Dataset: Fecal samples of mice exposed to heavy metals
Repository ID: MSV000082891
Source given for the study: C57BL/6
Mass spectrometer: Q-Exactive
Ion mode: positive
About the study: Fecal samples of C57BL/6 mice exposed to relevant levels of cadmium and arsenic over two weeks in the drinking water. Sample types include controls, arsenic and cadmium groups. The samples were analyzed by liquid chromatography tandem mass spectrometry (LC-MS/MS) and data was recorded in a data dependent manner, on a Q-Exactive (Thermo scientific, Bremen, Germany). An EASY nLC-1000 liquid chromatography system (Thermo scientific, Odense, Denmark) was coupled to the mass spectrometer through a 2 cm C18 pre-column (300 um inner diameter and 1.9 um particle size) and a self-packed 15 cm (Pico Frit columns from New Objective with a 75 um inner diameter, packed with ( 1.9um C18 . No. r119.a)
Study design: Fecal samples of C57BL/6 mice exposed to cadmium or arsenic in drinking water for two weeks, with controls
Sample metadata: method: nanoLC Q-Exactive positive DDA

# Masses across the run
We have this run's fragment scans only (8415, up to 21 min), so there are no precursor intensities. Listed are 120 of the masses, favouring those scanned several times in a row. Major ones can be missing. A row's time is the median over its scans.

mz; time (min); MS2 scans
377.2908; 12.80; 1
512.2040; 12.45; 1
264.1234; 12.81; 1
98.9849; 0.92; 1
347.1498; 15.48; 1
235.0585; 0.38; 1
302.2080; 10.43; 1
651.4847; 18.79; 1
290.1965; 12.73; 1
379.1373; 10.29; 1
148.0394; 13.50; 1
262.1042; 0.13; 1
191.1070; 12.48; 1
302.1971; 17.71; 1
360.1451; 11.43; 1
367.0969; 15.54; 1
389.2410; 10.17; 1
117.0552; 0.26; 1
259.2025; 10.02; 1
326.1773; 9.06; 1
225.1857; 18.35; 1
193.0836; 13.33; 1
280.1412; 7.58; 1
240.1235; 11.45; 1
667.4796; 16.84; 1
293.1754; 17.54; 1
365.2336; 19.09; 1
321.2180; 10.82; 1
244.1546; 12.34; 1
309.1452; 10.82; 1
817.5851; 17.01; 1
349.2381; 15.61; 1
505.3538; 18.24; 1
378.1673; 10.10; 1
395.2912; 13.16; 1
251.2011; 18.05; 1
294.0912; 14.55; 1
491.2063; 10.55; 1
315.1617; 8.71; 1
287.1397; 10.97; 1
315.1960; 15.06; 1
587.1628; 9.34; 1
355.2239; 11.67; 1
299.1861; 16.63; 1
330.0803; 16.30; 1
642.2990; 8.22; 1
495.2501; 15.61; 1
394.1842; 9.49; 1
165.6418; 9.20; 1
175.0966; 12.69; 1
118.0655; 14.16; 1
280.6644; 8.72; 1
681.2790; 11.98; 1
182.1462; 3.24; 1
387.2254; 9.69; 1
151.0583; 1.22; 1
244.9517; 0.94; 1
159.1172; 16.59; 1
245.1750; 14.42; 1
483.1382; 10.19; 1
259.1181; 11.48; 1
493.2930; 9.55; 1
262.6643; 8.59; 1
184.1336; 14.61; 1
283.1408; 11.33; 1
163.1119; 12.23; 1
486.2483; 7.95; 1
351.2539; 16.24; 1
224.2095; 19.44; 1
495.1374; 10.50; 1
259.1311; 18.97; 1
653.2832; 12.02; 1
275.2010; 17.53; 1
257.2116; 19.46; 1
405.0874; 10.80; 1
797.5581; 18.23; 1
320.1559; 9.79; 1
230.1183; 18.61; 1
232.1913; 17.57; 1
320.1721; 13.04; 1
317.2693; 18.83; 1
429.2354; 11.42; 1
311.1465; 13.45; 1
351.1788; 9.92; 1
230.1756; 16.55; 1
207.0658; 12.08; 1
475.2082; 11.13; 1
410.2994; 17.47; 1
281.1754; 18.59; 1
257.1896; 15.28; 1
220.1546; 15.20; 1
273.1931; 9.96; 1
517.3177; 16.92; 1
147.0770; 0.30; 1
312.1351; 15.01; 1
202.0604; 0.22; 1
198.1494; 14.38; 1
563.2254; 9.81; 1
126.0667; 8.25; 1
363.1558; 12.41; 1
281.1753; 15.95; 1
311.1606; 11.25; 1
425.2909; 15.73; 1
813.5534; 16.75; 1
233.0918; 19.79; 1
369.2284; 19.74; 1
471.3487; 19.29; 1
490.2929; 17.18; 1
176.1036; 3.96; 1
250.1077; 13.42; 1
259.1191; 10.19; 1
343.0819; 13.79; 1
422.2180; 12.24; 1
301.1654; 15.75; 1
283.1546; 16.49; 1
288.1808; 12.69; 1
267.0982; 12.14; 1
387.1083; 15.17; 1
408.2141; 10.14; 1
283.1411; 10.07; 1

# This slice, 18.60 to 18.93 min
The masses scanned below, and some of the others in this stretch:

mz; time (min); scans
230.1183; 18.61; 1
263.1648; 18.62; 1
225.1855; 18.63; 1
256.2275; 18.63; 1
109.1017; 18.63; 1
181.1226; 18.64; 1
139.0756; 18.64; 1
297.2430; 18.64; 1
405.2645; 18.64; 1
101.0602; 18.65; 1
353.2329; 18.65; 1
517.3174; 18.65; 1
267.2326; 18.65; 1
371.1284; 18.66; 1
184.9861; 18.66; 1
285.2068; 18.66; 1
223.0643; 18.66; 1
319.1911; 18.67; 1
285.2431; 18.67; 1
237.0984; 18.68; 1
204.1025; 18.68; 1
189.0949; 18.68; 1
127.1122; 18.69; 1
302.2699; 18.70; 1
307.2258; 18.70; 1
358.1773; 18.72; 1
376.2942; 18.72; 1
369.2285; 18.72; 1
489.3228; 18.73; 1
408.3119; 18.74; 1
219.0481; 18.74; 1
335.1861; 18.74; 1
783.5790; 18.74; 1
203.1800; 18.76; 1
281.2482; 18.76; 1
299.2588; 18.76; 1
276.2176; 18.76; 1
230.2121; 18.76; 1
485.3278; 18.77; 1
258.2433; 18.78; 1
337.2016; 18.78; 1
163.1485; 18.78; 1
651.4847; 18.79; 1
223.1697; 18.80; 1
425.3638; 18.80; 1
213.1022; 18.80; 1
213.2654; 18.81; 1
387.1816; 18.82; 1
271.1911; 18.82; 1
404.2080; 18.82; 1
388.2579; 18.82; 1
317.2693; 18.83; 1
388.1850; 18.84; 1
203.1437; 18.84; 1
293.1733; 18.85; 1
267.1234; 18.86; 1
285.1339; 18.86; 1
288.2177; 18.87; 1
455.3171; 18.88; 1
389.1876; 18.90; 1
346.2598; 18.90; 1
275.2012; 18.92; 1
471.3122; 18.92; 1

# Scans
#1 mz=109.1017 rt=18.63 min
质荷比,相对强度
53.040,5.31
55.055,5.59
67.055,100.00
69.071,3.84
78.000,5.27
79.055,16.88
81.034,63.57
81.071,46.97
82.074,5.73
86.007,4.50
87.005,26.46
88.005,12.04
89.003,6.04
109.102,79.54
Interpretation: Composition C8H13+; not identified further.
Peaks:
- 53.040 = C4H5+ (C4H8 lost)
- 55.055 = C4H7+ (C4H6 lost)
- 67.055 = C5H7+ (C3H6 lost)
- 79.055 = C6H7+ (C2H6 lost)
- 81.071 = C6H9+ (C2H4 lost)
- 109.102 = C8H13+ precursor

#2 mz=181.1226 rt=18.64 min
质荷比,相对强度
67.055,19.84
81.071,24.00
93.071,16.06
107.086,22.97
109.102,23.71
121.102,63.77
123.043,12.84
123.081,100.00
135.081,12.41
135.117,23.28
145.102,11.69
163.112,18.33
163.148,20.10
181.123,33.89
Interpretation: Composition C11H17O2+; not identified further.
Peaks:
- 67.055 = C5H7+
- 81.071 = C6H9+
- 93.071 = C7H9+ (C4H8O2 lost)
- 107.086 = C8H11+ (C3H6O2 lost)
- 109.102 = C8H13+ (C3H4O2 lost)
- 121.102 = C9H13+ (C2H4O2 lost)
- 123.081 = C8H11O+ (C3H6O lost)
- 135.081 = C9H11O+ (C2H6O lost)
- 135.117 = C10H15+ (CH2O2 lost)
- 145.102 = C11H13+ (2 H2O lost)
- 163.112 = C11H15O+ (H2O lost)
- 181.123 = C11H17O2+ precursor

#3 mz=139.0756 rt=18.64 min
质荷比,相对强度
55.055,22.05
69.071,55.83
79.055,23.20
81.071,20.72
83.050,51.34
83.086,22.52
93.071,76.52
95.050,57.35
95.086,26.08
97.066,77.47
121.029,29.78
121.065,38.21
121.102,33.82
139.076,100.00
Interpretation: Composition C8H11O2+; not identified further.
Peaks:
- 55.055 = C4H7+ (C4H4O2 lost)
- 69.071 = C5H9+ (C3H2O2 lost)
- 79.055 = C6H7+ (C2H4O2 lost)
- 81.071 = C6H9+ (C2H2O2 lost)
- 83.050 = C5H7O+ (C3H4O lost)
- 83.086 = C6H11+ (C2O2 lost)
- 93.071 = C7H9+ (CH2O2 lost)
- 95.050 = C6H7O+ (C2H4O lost)
- 95.086 = C7H11+ (CO2 lost)
- 97.066 = C6H9O+ (C2H2O lost)
- 121.065 = C8H9O+ (H2O lost)
- 139.076 = C8H11O2+ precursor

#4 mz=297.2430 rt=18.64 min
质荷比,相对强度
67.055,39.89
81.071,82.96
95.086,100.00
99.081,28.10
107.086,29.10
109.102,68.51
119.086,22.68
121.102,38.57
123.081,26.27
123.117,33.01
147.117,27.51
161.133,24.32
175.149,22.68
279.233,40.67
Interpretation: Composition C18H33O3+; not identified further.
Peaks:
- 67.055 = C5H7+
- 81.071 = C6H9+
- 95.086 = C7H11+
- 99.081 = C6H11O+
- 107.086 = C8H11+
- 109.102 = C8H13+
- 119.086 = C9H11+
- 121.102 = C9H13+
- 123.081 = C8H11O+
- 123.117 = C9H15+
- 147.117 = C11H15+
- 161.133 = C12H17+
- 279.233 = C18H31O2+ (H2O lost)

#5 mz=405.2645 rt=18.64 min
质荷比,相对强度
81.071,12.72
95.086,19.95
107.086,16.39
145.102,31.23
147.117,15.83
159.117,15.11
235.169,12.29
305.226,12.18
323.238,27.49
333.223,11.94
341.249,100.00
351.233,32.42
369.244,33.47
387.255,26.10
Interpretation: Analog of 12-Ketolithocholic acid (CC(CCC(=O)O)C1CCC2C3CCC4CC(O)CCC4(C)C3CC(=O)C12C); mass difference +13.9793, +O -H2. Formula C24H36O5, [M+H]+. The formula is firmer than the structure.
Peaks:
- 81.071 = C6H9+
- 95.086 = C7H11+
- 107.086 = C8H11+
- 145.102 = C11H13+
- 147.117 = C11H15+
- 159.117 = C12H15+
- 323.238 = C23H31O+
- 333.223 = C24H29O+
- 341.249 = C23H33O2+ (CH2O2 + H2O lost)
- 351.233 = C24H31O2+ (3 H2O lost)
- 369.244 = C24H33O3+ (2 H2O lost)
- 387.255 = C24H35O4+ (H2O lost)

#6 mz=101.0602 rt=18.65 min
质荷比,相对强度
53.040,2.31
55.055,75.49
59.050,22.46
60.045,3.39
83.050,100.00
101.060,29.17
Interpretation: Likely formula C5H8O2 ([M+H]+, ion C5H9O2+). Likely class: Lactones.
Peaks:
- 55.055 = C4H7+ (CH2O2 lost)
- 59.050 = C3H7O+ (C2H2O lost)
- 83.050 = C5H7O+ (H2O lost)
- 101.060 = C5H9O2+ precursor
Possible structures for C5H8O2 [M+H]+ (probability):
- Gamma-Valerolactone, CC1CCC(=O)O1 (0.27)
- 4-ethyloxetan-2-one, CCC1CC(=O)O1 (0.04)
- 5-valerolactone, O=C1CCCCO1 (0.04)
- pent-2-enoic acid, CCC=CC(=O)O (0.04)
- something else (0.61)

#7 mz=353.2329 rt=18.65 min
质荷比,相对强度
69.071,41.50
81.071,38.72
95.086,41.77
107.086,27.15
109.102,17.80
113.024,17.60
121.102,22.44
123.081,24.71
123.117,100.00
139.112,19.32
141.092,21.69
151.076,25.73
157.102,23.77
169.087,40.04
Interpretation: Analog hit: methyl (2E,4E,8E)-7,13-dihydroxy-4,8,12-trimethyltetradeca-2,4,8-trienoate | COC(=O)C=CC(C)=CCC(O)C(C)=CCCC(C)C(C)O | [M+H]+ | delta +42.0106 | +C2H2O. So [M+H]+ of C20H32O5. The formula is firmer than the structure.
Peaks:
- 69.071 = C5H9+
- 81.071 = C6H9+
- 95.086 = C7H11+
- 107.086 = C8H11+
- 109.102 = C8H13+
- 121.102 = C9H13+
- 123.081 = C8H11O+
- 123.117 = C9H15+
- 141.092 = C8H13O2+
- 151.076 = C9H11O2+
- 157.102 = C12H13+
- 169.087 = C9H13O3+

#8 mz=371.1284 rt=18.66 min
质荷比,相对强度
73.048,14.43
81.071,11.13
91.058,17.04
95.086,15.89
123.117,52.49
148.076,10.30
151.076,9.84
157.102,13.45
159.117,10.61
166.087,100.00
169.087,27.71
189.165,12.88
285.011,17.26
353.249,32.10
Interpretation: Small ions: 159.117 C12H15+, 157.102 C12H13+, 123.117 C9H15+, 95.086 C7H11+, 81.071 C6H9+.

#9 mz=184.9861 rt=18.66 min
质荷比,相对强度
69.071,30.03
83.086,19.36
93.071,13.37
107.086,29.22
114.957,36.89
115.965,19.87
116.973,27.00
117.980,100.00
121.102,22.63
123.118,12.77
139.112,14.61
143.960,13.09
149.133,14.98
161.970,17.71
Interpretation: No annotation.

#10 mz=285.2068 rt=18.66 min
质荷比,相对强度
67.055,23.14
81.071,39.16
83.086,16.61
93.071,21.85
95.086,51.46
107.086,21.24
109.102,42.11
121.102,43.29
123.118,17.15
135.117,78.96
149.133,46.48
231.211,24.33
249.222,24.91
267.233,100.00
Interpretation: Composition C16H29O4+; not identified further.
Peaks:
- 67.055 = C5H7+
- 81.071 = C6H9+
- 83.086 = C6H11+
- 93.071 = C7H9+
- 95.086 = C7H11+
- 107.086 = C8H11+
- 109.102 = C8H13+
- 121.102 = C9H13+
- 123.118 = C9H15+
- 135.117 = C10H15+
- 149.133 = C11H17+

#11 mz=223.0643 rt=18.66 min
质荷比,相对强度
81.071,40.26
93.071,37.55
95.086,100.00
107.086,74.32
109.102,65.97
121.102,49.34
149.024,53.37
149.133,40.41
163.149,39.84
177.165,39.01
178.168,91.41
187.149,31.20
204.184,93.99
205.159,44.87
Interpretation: Small ions: 107.086 C8H11+, 95.086 C7H11+, 93.071 C7H9+, 81.071 C6H9+.

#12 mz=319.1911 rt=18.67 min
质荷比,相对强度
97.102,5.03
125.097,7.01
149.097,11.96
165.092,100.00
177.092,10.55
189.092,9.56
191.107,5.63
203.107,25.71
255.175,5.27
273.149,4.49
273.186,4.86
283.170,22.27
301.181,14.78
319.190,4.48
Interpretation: Composition C19H27O4+; not identified further.
Peaks:
- 97.102 = C7H13+
- 125.097 = C8H13O+
- 149.097 = C10H13O+
- 165.092 = C10H13O2+
- 177.092 = C11H13O2+
- 189.092 = C12H13O2+
- 191.107 = C12H15O2+
- 203.107 = C13H15O2+
- 255.175 = C18H23O+ (CH2O2 + H2O lost)
- 273.149 = C17H21O3+ (C2H6O lost)
- 273.186 = C18H25O2+ (CH2O2 lost)
- 283.170 = C19H23O2+ (2 H2O lost)
- 301.181 = C19H25O3+ (H2O lost)
- 319.190 = C19H27O4+ precursor

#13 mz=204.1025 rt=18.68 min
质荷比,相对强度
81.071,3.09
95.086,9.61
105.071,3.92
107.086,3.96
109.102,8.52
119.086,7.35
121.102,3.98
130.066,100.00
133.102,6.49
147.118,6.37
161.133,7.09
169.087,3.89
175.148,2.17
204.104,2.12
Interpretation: Likely formula C12H13NO2 ([M+H]+, ion C12H14NO2+). Likely class: Indoles and derivatives.
Peaks:
- 95.086 = C7H11+
- 119.086 = C9H11+ (C3H3NO2 lost)
- 130.066 = C9H8N+ (C3H6O2 lost)
- 133.102 = C10H13+ (C2HNO2 lost)
- 204.104 = C12H14NO2+ precursor
Possible structures for C12H13NO2 [M+H]+ (probability):
- Ethyl 3-indoleacetate, CCOC(=O)Cc1c[nH]c2ccccc12 (0.48)
- Methyl 3-(1H-indol-3-yl)propanoate, COC(=O)CCc1c[nH]c2ccccc12 (0.07)
- something else (0.45)

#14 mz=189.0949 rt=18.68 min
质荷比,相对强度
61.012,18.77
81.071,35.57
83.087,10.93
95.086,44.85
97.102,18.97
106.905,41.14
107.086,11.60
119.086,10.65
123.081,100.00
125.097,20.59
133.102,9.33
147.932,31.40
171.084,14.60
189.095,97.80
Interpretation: Composition C9H17O2S+; not identified further. Possibly formed in the source.
Peaks:
- 61.012 = C2H5S+
- 81.071 = C6H9+
- 83.087 = C6H11+
- 95.086 = C7H11+ (C2H6O2S lost)
- 97.102 = C7H13+ (C2H4O2S lost)
- 107.086 = C8H11+
- 119.086 = C9H11+
- 123.081 = C8H11O+
- 125.097 = C8H13O+ (CH4OS lost)
- 171.084 = C9H15OS+ (H2O lost)
- 189.095 = C9H17O2S+ precursor

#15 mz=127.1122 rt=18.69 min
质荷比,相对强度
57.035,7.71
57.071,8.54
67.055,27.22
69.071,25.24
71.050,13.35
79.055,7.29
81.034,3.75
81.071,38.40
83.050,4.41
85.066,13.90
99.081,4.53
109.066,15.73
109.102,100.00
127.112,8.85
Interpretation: Composition C8H15O+; not identified further.
Peaks:
- 57.035 = C3H5O+ (C5H10 lost)
- 57.071 = C4H9+ (C4H6O lost)
- 67.055 = C5H7+ (C3H8O lost)
- 69.071 = C5H9+ (C3H6O lost)
- 71.050 = C4H7O+ (C4H8 lost)
- 79.055 = C6H7+
- 81.071 = C6H9+ (C2H6O lost)
- 83.050 = C5H7O+ (C3H8 lost)
- 85.066 = C5H9O+ (C3H6 lost)
- 99.081 = C6H11O+ (C2H4 lost)
- 109.102 = C8H13+ (H2O lost)
- 127.112 = C8H15O+ precursor

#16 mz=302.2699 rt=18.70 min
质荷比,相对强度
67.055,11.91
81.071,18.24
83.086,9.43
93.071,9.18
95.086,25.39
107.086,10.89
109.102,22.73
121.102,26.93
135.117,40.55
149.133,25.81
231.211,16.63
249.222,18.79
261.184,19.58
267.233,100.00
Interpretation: Likely formula C17H32O3 ([M+NH4]+, ion C17H36NO3+).
Peaks:
- 67.055 = C5H7+
- 81.071 = C6H9+
- 83.086 = C6H11+
- 93.071 = C7H9+
- 95.086 = C7H11+
- 107.086 = C8H11+
- 109.102 = C8H13+
- 121.102 = C9H13+
- 135.117 = C10H15+
- 149.133 = C11H17+
- 231.211 = C17H27+
- 249.222 = C17H29O+ (2 H2O + NH3 lost)
- 267.233 = C17H31O2+ (H2O + NH3 lost)

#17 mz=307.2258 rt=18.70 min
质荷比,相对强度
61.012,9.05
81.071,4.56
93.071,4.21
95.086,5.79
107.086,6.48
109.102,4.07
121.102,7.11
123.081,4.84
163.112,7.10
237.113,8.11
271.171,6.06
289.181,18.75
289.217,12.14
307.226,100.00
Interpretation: Elutes with scan 16, and together they fit one molecule, C17H32O3, as [M+NH4]+ there and [M+Na]+ here. Without that clue: Small ions: 163.112 C11H15O+, 123.081 C8H11O+, 121.102 C9H13+, 109.102 C8H13+, 107.086 C8H11+, 95.086 C7H11+, 93.071 C7H9+, 81.071 C6H9+.

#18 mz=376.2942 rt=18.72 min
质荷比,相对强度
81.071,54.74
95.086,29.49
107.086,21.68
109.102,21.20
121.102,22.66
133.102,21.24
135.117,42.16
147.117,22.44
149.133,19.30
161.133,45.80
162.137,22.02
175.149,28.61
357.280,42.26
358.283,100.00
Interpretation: Small ions: 161.133 C12H17+, 149.133 C11H17+, 147.117 C11H15+, 135.117 C10H15+, 133.102 C10H13+, 121.102 C9H13+, 109.102 C8H13+, 107.086 C8H11+, 95.086 C7H11+, 81.071 C6H9+.

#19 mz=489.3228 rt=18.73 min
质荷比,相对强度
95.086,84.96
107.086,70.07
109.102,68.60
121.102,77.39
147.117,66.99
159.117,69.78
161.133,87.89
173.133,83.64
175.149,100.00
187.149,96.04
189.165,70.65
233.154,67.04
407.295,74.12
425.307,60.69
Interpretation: Neutral losses: CH2O2 + H2O to 425.307. Small ions: 173.133 C13H17+, 161.133 C12H17+, 159.117 C12H15+, 147.117 C11H15+, 121.102 C9H13+, 109.102 C8H13+, 107.086 C8H11+, 95.086 C7H11+.

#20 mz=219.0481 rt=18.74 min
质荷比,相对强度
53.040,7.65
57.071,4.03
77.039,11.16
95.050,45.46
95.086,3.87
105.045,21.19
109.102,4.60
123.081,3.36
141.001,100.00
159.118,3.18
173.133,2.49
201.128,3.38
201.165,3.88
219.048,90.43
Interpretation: Likely formula C12H10O2S ([M+H]+, ion C12H11O2S+). Likely class: Benzene and substituted derivatives.
Peaks:
- 53.040 = C4H5+
- 77.039 = C6H5+
- 95.050 = C6H7O+
- 141.001 = C6H5O2S+ (C6H6 lost)
- 219.048 = C12H11O2S+ precursor
Possible structures for C12H10O2S [M+H]+ (probability):
- Diphenylsulfone, O=S(=O)(c1ccccc1)c1ccccc1 (0.44)
- something else (0.56)

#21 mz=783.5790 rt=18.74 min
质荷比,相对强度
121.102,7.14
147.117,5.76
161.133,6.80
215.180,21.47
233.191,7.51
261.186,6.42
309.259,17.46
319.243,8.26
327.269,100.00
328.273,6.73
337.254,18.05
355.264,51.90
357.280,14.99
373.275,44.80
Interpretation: Small ions: 161.133 C12H17+, 147.117 C11H15+, 121.102 C9H13+.

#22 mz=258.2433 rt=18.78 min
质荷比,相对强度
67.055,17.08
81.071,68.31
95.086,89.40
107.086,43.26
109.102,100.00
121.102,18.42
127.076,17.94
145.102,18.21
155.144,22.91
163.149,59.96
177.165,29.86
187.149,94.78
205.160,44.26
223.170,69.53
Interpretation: Best ion formula, uncertain: C15H32NO2+.
Peaks:
- 67.055 = C5H7+
- 81.071 = C6H9+
- 95.086 = C7H11+
- 107.086 = C8H11+
- 109.102 = C8H13+
- 121.102 = C9H13+
- 127.076 = C7H11O2+
- 155.144 = C10H19O+
- 163.149 = C12H19+
- 177.165 = C13H21+

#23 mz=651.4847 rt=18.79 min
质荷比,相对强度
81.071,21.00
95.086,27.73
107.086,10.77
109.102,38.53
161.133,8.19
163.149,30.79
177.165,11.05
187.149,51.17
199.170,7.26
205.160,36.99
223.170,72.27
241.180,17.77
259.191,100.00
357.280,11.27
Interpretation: Candidate ion formulas, none certain: C38H67O8+, score 0.86. Top candidate: [M+H]+ of C38H66O8. If C38H67O8+: peaks explained: 357.280 C24H37O2+, 259.191 C14H27O4+, 241.180 C14H25O3+, 223.170 C14H23O2+, 205.160 C14H21O+, 199.170 C12H23O2+, 187.149 C14H19+, 177.165 C13H21+, 163.149 C12H19+, 161.133 C12H17+, 109.102 C8H13+, 107.086 C8H11+, 95.086 C7H11+, 81.071 C6H9+.

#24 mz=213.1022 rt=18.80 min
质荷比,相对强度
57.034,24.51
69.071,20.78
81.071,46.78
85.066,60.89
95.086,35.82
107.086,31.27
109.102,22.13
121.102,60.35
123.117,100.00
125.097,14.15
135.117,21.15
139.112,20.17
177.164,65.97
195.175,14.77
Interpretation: Small ions: 135.117 C10H15+, 121.102 C9H13+, 109.102 C8H13+, 107.086 C8H11+, 95.086 C7H11+, 85.066 C5H9O+, 81.071 C6H9+, 69.071 C5H9+, 57.034 C3H5O+.

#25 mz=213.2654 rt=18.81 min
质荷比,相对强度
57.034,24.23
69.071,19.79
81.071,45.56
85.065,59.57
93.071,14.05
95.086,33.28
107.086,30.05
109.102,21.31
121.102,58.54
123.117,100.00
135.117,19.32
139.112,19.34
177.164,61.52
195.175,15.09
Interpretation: No confident match or formula.

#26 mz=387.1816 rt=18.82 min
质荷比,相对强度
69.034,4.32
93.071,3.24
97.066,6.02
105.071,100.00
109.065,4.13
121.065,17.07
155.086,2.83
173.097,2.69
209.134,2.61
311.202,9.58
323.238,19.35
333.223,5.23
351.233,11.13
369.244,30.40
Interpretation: Tentatively Cc1ccc(C2OC3COC(c4ccc(C)cc4)OC3C(C(O)CO)O2)cc1 or a related isomer (C22H26O6, [M+H]+).
Peaks:
- 69.034 = C4H5O+
- 97.066 = C6H9O+
- 105.071 = C8H9+
- 109.065 = C7H9O+
- 121.065 = C8H9O+
Possible structures for C22H26O6 [M+H]+ (probability):
- Cc1ccc(C2OC3COC(c4ccc(C)cc4)OC3C(C(O)CO)O2)cc1 (0.38)
- Cc1ccc(C2OCC(C(O)C(O)C3COC(c4ccc(C)cc4)O3)O2)cc1 (0.04)
- Cc1ccc(C2OCC(C3OC(c4ccc(C)cc4)OC3C(O)CO)O2)cc1 (0.04)
- something else (0.54)

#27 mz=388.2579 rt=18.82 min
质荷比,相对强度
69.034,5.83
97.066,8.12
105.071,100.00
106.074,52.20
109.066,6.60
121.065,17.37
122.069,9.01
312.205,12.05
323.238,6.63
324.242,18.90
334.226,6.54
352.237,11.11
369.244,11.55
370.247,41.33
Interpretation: Best ion formula, uncertain: C24H35O4+. What was isolated is the M+1 isotope of that ion.

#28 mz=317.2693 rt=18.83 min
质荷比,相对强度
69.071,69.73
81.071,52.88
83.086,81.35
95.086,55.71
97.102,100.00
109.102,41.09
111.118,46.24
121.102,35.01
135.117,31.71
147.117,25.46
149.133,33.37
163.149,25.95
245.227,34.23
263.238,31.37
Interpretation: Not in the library, but it fragments like FA 18:1;O2 offset by +2.0157 = +H2. Formula C18H36O4, [M+H]+. Probably two more hydrogens (a reduced form); the site is not known. The formula is firmer than the structure.
Peaks:
- 69.071 = C5H9+
- 81.071 = C6H9+
- 83.086 = C6H11+
- 95.086 = C7H11+
- 97.102 = C7H13+
- 109.102 = C8H13+
- 111.118 = C8H15+
- 121.102 = C9H13+
- 135.117 = C10H15+
- 147.117 = C11H15+
- 149.133 = C11H17+
- 263.238 = C18H31O+ (3 H2O lost)

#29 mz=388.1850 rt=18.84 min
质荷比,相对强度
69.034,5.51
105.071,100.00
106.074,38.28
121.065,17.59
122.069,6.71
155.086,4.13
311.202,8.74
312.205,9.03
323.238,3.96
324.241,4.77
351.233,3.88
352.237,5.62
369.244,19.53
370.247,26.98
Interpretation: Best ion formula, uncertain: C22H27O6+. What was isolated is the M+1 isotope of that ion.

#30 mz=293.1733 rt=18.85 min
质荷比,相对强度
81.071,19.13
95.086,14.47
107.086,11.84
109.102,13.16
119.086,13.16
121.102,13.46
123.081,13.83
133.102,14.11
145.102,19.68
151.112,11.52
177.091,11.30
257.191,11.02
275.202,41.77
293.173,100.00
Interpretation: Likely formula C15H26O4 ([M+Na]+, ion C15H26NaO4+).
Peaks:
- 81.071 = C6H9+
- 95.086 = C7H11+
- 107.086 = C8H11+
- 109.102 = C8H13+
- 119.086 = C9H11+
- 121.102 = C9H13+
- 123.081 = C8H11O+
- 133.102 = C10H13+
- 145.102 = C11H13+
- 151.112 = C10H15O+
- 293.173 = C15H26NaO4+ precursor

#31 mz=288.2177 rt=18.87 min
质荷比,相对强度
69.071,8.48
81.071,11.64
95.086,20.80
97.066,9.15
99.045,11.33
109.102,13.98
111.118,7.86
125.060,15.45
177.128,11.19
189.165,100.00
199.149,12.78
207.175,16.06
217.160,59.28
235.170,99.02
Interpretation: Appears at about the same time as scan 30, and the two masses fit one molecule, C15H26O4, as [M+Na]+ there and [M+NH4]+ here. The ion is then C15H30NO4+.
Peaks:
- 69.071 = C5H9+
- 81.071 = C6H9+
- 95.086 = C7H11+
- 97.066 = C6H9O+
- 109.102 = C8H13+
- 111.118 = C8H15+
- 189.165 = C14H21+
- 199.149 = C15H19+
- 207.175 = C14H23O+
- 217.160 = C15H21O+
- 235.170 = C15H23O2+ (2 H2O + NH3 lost)

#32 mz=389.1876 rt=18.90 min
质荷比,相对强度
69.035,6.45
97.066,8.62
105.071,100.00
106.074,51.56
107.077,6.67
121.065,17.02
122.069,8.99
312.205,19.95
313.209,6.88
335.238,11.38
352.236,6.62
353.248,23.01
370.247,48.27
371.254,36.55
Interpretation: Small ions: 121.065 C8H9O+, 105.071 C8H9+, 97.066 C6H9O+, 69.035 C4H5O+.

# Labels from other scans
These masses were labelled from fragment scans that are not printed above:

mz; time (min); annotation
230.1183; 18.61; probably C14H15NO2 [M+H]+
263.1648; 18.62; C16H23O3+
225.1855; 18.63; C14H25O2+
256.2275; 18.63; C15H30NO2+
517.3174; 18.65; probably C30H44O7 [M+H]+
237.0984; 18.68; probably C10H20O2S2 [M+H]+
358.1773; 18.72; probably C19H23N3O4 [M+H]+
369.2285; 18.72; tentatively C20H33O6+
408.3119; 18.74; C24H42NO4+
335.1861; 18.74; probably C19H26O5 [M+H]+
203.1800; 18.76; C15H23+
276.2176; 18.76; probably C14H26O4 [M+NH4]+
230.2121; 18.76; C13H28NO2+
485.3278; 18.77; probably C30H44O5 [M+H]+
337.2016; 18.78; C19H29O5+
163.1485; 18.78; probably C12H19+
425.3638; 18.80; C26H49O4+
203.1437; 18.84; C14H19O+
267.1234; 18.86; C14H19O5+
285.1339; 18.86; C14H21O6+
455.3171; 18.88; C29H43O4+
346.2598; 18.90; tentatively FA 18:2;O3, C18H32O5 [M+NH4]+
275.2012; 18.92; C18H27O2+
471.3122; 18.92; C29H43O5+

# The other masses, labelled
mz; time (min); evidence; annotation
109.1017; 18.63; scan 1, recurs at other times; C8H13+ (perhaps background, or a peak's tail)
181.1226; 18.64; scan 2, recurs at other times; C11H17O2+ (perhaps background, or a peak's tail)
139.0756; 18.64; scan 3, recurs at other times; C8H11O2+ (perhaps background, or a peak's tail)
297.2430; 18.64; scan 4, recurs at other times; C18H33O3+ (perhaps background, or a peak's tail)
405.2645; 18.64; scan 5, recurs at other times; probably C24H36O5 [M+H]+ (perhaps background, or a peak's tail)
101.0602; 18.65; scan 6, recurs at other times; probably C5H8O2 [M+H]+ (perhaps background, or a peak's tail)
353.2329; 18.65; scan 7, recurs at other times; probably C20H32O5 [M+H]+ (perhaps background, or a peak's tail)
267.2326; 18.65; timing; probably [M+H-H2O]+ of the molecule that gives 302.2699 (C17H32O3)
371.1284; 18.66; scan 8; unknown
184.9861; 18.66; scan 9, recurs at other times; unknown (perhaps background, or a peak's tail)
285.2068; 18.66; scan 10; C16H29O4+
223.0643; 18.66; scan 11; unknown
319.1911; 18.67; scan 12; C19H27O4+
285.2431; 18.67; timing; probably [M+H]+ of the molecule that gives 302.2699 (C17H32O3)
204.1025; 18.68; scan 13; probably C12H13NO2 [M+H]+
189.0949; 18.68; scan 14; C9H17O2S+
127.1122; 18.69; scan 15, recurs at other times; C8H15O+ (perhaps background, or a peak's tail)
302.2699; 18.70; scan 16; probably C17H32O3 [M+NH4]+
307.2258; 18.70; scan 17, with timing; probably [M+Na]+ of the molecule that gives 302.2699 (C17H32O3)
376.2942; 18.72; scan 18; unknown
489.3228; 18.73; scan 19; unknown
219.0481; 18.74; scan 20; probably C12H10O2S [M+H]+
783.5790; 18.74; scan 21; unknown
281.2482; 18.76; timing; probably [M+H-2H2O]+ of the molecule that gives 317.2693 (C18H36O4)
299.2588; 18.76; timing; probably [M+H-H2O]+ of the molecule that gives 317.2693 (C18H36O4)
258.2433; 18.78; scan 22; tentatively C15H32NO2+
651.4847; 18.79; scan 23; unknown
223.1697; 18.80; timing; probably [M+H-2H2O]+ of the molecule that gives 276.2176 (C14H26O4)
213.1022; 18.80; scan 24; unknown
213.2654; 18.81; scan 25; unknown
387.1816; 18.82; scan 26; tentatively Cc1ccc(C2OC3COC(c4ccc(C)cc4)OC3C(C(O)CO)O2)cc1 or an isomer, C22H26O6 [M+H]+
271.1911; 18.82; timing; probably [M+H-NH3]+ of the molecule that gives 288.2177 (C15H29NO4)
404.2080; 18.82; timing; probably [M+NH4]+ of the molecule that gives 387.1816 (C22H26O6)
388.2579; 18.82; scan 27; perhaps an isotope peak of C24H35O4+
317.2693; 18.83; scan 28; probably C18H36O4 [M+H]+
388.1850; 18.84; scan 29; perhaps an isotope peak of C22H27O6+
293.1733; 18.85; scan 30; probably C15H26O4 [M+Na]+
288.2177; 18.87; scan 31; probably C15H29NO4 [M+H]+
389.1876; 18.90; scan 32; unknown

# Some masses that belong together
- At 18.70 min, 4 masses probably come from one molecule, C17H32O3: 302.2699 [M+NH4]+, 285.2431 [M+H]+, 307.2258 [M+Na]+ and 267.2326 [M+H-H2O]+.
- At 18.76 min, 2 masses probably come from one molecule, C14H26O4: 276.2176 [M+NH4]+ and 223.1697 [M+H-2H2O]+.
- At 18.82 min, 2 masses probably come from one molecule, tentatively Cc1ccc(C2OC3COC(c4ccc(C)cc4)OC3C(C(O)CO)O2)cc1 or an isomer (C22H26O6): 387.1816 [M+H]+ and 404.2080 [M+NH4]+.
- At 18.83 min, 3 masses probably come from one molecule, C18H36O4: 317.2693 [M+H]+, 299.2588 [M+H-H2O]+ and 281.2482 [M+H-2H2O]+.
- At 18.87 min, 2 masses probably come from one molecule, C15H29NO4: 288.2177 [M+H]+ and 271.1911 [M+H-NH3]+.